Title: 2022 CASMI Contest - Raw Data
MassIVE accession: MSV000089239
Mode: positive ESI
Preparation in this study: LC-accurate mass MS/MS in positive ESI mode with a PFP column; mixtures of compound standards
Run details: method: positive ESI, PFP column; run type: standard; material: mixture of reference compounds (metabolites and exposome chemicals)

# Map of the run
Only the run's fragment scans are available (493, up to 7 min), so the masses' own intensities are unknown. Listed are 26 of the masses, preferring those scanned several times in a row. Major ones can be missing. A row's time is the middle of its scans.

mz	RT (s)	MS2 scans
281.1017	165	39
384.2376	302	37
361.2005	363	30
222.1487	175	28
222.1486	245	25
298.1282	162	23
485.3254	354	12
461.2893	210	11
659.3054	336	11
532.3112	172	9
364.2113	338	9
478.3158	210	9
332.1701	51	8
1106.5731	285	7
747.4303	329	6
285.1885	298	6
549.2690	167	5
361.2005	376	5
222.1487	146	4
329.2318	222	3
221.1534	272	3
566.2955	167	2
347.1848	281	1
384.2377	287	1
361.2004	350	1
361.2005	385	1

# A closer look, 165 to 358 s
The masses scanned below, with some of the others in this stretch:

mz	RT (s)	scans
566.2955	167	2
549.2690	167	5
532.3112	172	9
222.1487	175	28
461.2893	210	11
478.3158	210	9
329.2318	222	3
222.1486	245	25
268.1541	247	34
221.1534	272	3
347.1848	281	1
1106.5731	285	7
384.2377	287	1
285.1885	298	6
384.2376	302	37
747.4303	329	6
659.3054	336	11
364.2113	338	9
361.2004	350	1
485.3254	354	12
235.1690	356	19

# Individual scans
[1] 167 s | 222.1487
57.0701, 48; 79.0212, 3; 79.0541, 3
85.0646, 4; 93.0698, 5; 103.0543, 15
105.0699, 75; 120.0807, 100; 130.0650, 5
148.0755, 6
Composition C13H20NO2+; not identified further.
Annotated peaks:
- m/z 57.0701 C4H9+ (loss of C9H11NO2)
- m/z 93.0698 C7H9+ (loss of C6H11NO2)
- m/z 103.0543 C8H7+ (loss of C5H13NO2)
- m/z 105.0699 C8H9+ (loss of C5H11NO2)
- m/z 120.0807 C8H10N+ (loss of C5H10O2)
- m/z 148.0755 C9H10NO+ (loss of C4H10O)

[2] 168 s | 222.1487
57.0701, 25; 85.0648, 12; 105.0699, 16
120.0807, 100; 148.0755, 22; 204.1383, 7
Composition C13H20NO2+; not identified further.
Annotated peaks:
- m/z 57.0701 C4H9+ (loss of C9H11NO2)
- m/z 85.0648 C5H9O+ (loss of C8H11NO)
- m/z 105.0699 C8H9+ (loss of C5H11NO2)
- m/z 120.0807 C8H10N+ (loss of C5H10O2)
- m/z 148.0755 C9H10NO+ (loss of C4H10O)
- m/z 204.1383 C13H18NO+ (loss of H2O)

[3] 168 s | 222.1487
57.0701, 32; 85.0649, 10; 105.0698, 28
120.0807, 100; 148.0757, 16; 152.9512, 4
Composition C13H20NO2+; not identified further.
Annotated peaks:
- m/z 57.0701 C4H9+ (loss of C9H11NO2)
- m/z 85.0649 C5H9O+ (loss of C8H11NO)
- m/z 105.0698 C8H9+ (loss of C5H11NO2)
- m/z 120.0807 C8H10N+ (loss of C5H10O2)
- m/z 148.0757 C9H10NO+ (loss of C4H10O)

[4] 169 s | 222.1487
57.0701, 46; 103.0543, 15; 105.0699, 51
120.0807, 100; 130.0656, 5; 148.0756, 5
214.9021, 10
Composition C13H20NO2+; not identified further.
Annotated peaks:
- m/z 57.0701 C4H9+ (loss of C9H11NO2)
- m/z 103.0543 C8H7+ (loss of C5H13NO2)
- m/z 105.0699 C8H9+ (loss of C5H11NO2)
- m/z 120.0807 C8H10N+ (loss of C5H10O2)
- m/z 148.0756 C9H10NO+ (loss of C4H10O)

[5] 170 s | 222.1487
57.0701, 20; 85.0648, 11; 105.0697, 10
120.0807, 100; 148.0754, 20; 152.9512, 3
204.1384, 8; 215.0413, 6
Composition C13H20NO2+; not identified further.
Annotated peaks:
- m/z 57.0701 C4H9+ (loss of C9H11NO2)
- m/z 85.0648 C5H9O+ (loss of C8H11NO)
- m/z 105.0697 C8H9+ (loss of C5H11NO2)
- m/z 120.0807 C8H10N+ (loss of C5H10O2)
- m/z 148.0754 C9H10NO+ (loss of C4H10O)
- m/z 204.1384 C13H18NO+ (loss of H2O)

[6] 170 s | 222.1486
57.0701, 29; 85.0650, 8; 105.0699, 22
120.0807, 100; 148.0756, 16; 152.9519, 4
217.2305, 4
Composition C13H20NO2+; not identified further.
Annotated peaks:
- m/z 57.0701 C4H9+ (loss of C9H11NO2)
- m/z 85.0650 C5H9O+ (loss of C8H11NO)
- m/z 105.0699 C8H9+ (loss of C5H11NO2)
- m/z 120.0807 C8H10N+ (loss of C5H10O2)
- m/z 148.0756 C9H10NO+ (loss of C4H10O)

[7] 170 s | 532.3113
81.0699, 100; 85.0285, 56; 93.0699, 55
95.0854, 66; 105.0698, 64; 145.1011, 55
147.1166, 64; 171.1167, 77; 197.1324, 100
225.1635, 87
Ion C26H46NO10+, likely [M+NH4]+ of C26H42O10; structure open. Likely class: Fatty Acyls.
Chance of each structure for C26H42O10 [M+NH4]+:
- 0.09 CC1(CCOC2OC(CO)C(O)C(O)C2O)CCC23OC2(C1)C(O)CC1C(C)(C(=O)O)CCCC13C
- 0.03 CC1(CCOC2OC(CO)C(O)C(O)C2O)CCC2(O)C(CC(=O)C3C(C)(C(=O)O)CCCC32C)C1
- 0.88 other
Annotated peaks:
- m/z 81.0699 C6H9+
- m/z 85.0285 C4H5O2+
- m/z 93.0699 C7H9+
- m/z 95.0854 C7H11+
- m/z 105.0698 C8H9+
- m/z 145.1011 C11H13+
- m/z 147.1166 C11H15+
- m/z 171.1167 C13H15+
- m/z 197.1324 C15H17+
- m/z 225.1635 C17H21+

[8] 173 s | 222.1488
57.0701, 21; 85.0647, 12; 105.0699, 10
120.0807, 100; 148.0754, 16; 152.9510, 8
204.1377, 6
Composition C13H20NO2+; not identified further.
Annotated peaks:
- m/z 57.0701 C4H9+ (loss of C9H11NO2)
- m/z 85.0647 C5H9O+ (loss of C8H11NO)
- m/z 105.0699 C8H9+ (loss of C5H11NO2)
- m/z 120.0807 C8H10N+ (loss of C5H10O2)
- m/z 148.0754 C9H10NO+ (loss of C4H10O)
- m/z 204.1377 C13H18NO+ (loss of H2O)

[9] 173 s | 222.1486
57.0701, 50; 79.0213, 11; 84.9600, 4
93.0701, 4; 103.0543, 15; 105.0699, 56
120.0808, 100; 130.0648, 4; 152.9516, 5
Composition C13H20NO2+; not identified further.
Annotated peaks:
- m/z 57.0701 C4H9+ (loss of C9H11NO2)
- m/z 103.0543 C8H7+ (loss of C5H13NO2)
- m/z 105.0699 C8H9+ (loss of C5H11NO2)
- m/z 120.0808 C8H10N+ (loss of C5H10O2)

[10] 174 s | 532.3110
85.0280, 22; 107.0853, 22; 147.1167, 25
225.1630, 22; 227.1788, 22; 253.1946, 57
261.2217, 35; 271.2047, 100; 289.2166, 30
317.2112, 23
Ion C26H46NO10+, likely [M+NH4]+ of C26H42O10; structure open. Likely class: Fatty Acyls.
Annotated peaks:
- m/z 85.0280 C4H5O2+
- m/z 107.0853 C8H11+
- m/z 147.1167 C11H15+
- m/z 225.1630 C17H21+
- m/z 227.1788 C17H23+
- m/z 253.1946 C19H25+
- m/z 261.2217 C18H29O+
- m/z 271.2047 C19H27O+
- m/z 289.2166 C19H29O2+

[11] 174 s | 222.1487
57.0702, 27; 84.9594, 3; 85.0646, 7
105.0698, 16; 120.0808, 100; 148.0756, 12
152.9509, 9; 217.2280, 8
Composition C13H20NO2+; not identified further.
Annotated peaks:
- m/z 57.0702 C4H9+ (loss of C9H11NO2)
- m/z 85.0646 C5H9O+ (loss of C8H11NO)
- m/z 105.0698 C8H9+ (loss of C5H11NO2)
- m/z 120.0808 C8H10N+ (loss of C5H10O2)
- m/z 148.0756 C9H10NO+ (loss of C4H10O)

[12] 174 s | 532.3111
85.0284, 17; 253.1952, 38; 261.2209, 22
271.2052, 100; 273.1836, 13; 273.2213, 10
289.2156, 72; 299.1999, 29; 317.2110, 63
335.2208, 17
[M+NH4]+ of C26H42O10; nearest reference CC1(CCOC2OC(CO)C(O)C(O)C2O)CCC23OC2(C1)C(O)CC1C(C)(C(=O)O)CCCC13C, or a close isomer. (Lipids and lipid-like molecules / Fatty Acyls).
Annotated peaks:
- m/z 85.0284 C4H5O2+
- m/z 253.1952 C19H25+
- m/z 261.2209 C18H29O+
- m/z 271.2052 C19H27O+
- m/z 273.2213 C19H29O+
- m/z 289.2156 C19H29O2+
- m/z 335.2208 C20H31O4+ (loss of C6H15NO6)

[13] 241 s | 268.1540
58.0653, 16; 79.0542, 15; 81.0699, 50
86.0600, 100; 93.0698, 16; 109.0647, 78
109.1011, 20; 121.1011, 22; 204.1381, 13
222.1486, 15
Composition C14H22NO4+; not identified further. Likely class: Carboxylic acids and derivatives.
Annotated peaks:
- m/z 58.0653 C3H8N+
- m/z 79.0542 C6H7+ (loss of C8H15NO4)
- m/z 81.0699 C6H9+ (loss of C8H13NO4)
- m/z 86.0600 C4H8NO+ (loss of C10H14O3)
- m/z 93.0698 C7H9+ (loss of C7H13NO4)
- m/z 109.0647 C7H9O+ (loss of C7H13NO3)
- m/z 109.1011 C8H13+ (loss of C6H9NO4)
- m/z 121.1011 C9H13+ (loss of C5H9NO4)
- m/z 204.1381 C13H18NO+ (loss of CH2O2 + H2O)
- m/z 222.1486 C13H20NO2+ (loss of CH2O2)

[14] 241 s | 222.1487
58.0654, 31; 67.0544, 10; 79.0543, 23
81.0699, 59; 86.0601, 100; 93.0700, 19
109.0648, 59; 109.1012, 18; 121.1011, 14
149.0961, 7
Composition C13H20NO2+; not identified further.
Annotated peaks:
- m/z 58.0654 C3H8N+ (loss of C10H12O2)
- m/z 67.0544 C5H7+ (loss of C8H13NO2)
- m/z 79.0543 C6H7+ (loss of C7H13NO2)
- m/z 81.0699 C6H9+ (loss of C7H11NO2)
- m/z 86.0601 C4H8NO+ (loss of C9H12O)
- m/z 93.0700 C7H9+ (loss of C6H11NO2)
- m/z 109.0648 C7H9O+ (loss of C6H11NO)
- m/z 109.1012 C8H13+ (loss of C5H7NO2)
- m/z 121.1011 C9H13+ (loss of C4H7NO2)
- m/z 149.0961 C10H13O+ (loss of C3H7NO)

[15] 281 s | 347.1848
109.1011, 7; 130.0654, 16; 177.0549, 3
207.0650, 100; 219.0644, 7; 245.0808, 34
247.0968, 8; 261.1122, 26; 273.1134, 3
Composition C20H27O5+; not identified further.
Annotated peaks:
- m/z 109.1011 C8H13+
- m/z 207.0650 C11H11O4+ (loss of C9H16O)
- m/z 219.0644 C12H11O4+ (loss of C8H16O)
- m/z 245.0808 C14H13O4+ (loss of C6H14O)
- m/z 247.0968 C14H15O4+ (loss of C6H12O)
- m/z 261.1122 C15H17O4+ (loss of C5H10O)

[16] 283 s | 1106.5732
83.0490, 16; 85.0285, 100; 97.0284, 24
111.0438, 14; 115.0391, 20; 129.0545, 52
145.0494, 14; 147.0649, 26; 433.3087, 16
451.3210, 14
Ion C53H88NO23+, likely [M+NH4]+ of C53H84O23; structure open.
Chance of each structure for C53H84O23 [M+NH4]+:
- 0.07 CC1OC(OC2C(OC3COC(OC4CCC5(C)C(CCC6(C)C5CC=C5C7CC8(C)CC(OC8=O)C7(CO)C(O)CC56C)C4(C)C)C(OC4OC(CO)C(O)C(O)C4O)C3O)OC(CO)C(O)C2O)C(O)C(O)C1O
- 0.03 CC1OC(OC2C(CO)OC(OCC3OC(OC(=O)C4CC(C)(C(=O)O)CC5C6=CCC7C8(C)CCC(OC9OCC(O)C(O)C9O)C(C)(C)C8CCC7(C)C6(C)CCC45)C(O)C(O)C3O)C(O)C2O)C(O)C(O)C1O
- 0.90 other
Annotated peaks:
- m/z 83.0490 C5H7O+
- m/z 85.0285 C4H5O2+
- m/z 97.0284 C5H5O2+
- m/z 111.0438 C6H7O2+
- m/z 115.0391 C5H7O3+
- m/z 129.0545 C6H9O3+
- m/z 145.0494 C6H9O4+
- m/z 147.0649 C6H11O4+
- m/z 433.3087 C30H41O2+
- m/z 451.3210 C30H43O3+

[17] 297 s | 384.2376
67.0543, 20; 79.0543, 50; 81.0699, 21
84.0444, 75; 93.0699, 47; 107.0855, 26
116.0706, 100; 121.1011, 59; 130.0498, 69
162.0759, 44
Ion C20H34NO6+, likely [M+H]+ of C20H33NO6; structure open.
Annotated peaks:
- m/z 67.0543 C5H7+
- m/z 79.0543 C6H7+
- m/z 81.0699 C6H9+
- m/z 84.0444 C4H6NO+
- m/z 93.0699 C7H9+
- m/z 107.0855 C8H11+
- m/z 116.0706 C5H10NO2+
- m/z 121.1011 C9H13+
- m/z 130.0498 C5H8NO3+
- m/z 162.0759 C6H12NO4+

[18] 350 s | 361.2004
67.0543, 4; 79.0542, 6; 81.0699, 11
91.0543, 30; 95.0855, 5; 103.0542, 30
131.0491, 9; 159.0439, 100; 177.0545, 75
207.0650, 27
Composition C21H29O5+; not identified further.
Annotated peaks:
- m/z 67.0543 C5H7+
- m/z 79.0542 C6H7+
- m/z 81.0699 C6H9+
- m/z 91.0543 C7H7+
- m/z 95.0855 C7H11+
- m/z 103.0542 C8H7+
- m/z 131.0491 C9H7O+
- m/z 159.0439 C10H7O2+
- m/z 177.0545 C10H9O3+ (loss of C11H20O2)
- m/z 207.0650 C11H11O4+ (loss of C10H18O)

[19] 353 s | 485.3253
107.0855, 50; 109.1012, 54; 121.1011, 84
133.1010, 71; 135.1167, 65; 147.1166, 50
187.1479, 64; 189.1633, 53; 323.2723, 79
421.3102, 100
Ion C30H45O5+, likely [M+H]+ of C30H44O5; structure open.
Annotated peaks:
- m/z 107.0855 C8H11+
- m/z 109.1012 C8H13+
- m/z 121.1011 C9H13+
- m/z 133.1010 C10H13+
- m/z 135.1167 C10H15+
- m/z 147.1166 C11H15+
- m/z 187.1479 C14H19+
- m/z 189.1633 C14H21+
- m/z 323.2723 C24H35+ (loss of C6H10O5)
- m/z 421.3102 C29H41O2+ (loss of CH2O2 + H2O)

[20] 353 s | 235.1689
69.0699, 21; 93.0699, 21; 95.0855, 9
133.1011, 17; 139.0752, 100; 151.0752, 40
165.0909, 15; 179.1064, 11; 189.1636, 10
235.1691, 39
Ion C15H23O2+, likely [M+H]+ of C15H22O2; structure open.
Annotated peaks:
- m/z 69.0699 C5H9+ (loss of C10H14O2)
- m/z 93.0699 C7H9+ (loss of C8H14O2)
- m/z 95.0855 C7H11+ (loss of C8H12O2)
- m/z 133.1011 C10H13+ (loss of C5H10O2)
- m/z 139.0752 C8H11O2+ (loss of C7H12)
- m/z 151.0752 C9H11O2+ (loss of C6H12)
- m/z 165.0909 C10H13O2+ (loss of C5H10)
- m/z 179.1064 C11H15O2+ (loss of C4H8)
- m/z 189.1636 C14H21+ (loss of CH2O2)
- m/z 235.1691 C15H23O2+ precursor

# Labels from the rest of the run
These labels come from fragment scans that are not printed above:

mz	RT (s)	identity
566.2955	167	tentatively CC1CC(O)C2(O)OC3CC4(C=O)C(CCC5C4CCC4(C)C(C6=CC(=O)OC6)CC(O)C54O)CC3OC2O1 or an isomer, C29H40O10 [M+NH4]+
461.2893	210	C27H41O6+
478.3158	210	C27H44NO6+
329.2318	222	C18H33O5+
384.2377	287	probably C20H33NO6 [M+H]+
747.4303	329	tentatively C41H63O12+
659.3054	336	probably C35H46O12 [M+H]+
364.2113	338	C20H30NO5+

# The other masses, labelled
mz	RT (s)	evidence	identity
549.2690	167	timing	probably [M+H]+ of the molecule that gives 566.2955 (C29H40O10)
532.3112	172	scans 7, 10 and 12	tentatively CC1(CCOC2OC(CO)C(O)C(O)C2O)CCC23OC2(C1)C(O)CC1C(C)(C(=O)O)CCCC13C or an isomer, C26H42O10 [M+NH4]+
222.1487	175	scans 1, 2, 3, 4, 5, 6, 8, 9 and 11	C13H20NO2+
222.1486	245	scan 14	C13H20NO2+
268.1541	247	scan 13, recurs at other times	C14H22NO4+ (perhaps background, or a peak's tail)
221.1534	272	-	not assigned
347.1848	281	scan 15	C20H27O5+
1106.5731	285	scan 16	probably C53H84O23 [M+NH4]+
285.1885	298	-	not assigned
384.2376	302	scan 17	probably C20H33NO6 [M+H]+
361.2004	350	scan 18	C21H29O5+
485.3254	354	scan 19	probably C30H44O5 [M+H]+
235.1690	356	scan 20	probably C15H22O2 [M+H]+

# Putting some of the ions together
- At 167 s, 2 masses probably come from one molecule, tentatively CC1CC(O)C2(O)OC3CC4(C=O)C(CCC5C4CCC4(C)C(C6=CC(=O)OC6)CC(O)C54O)CC3OC2O1 or an isomer (C29H40O10): 566.2955 [M+NH4]+ and 549.2690 [M+H]+.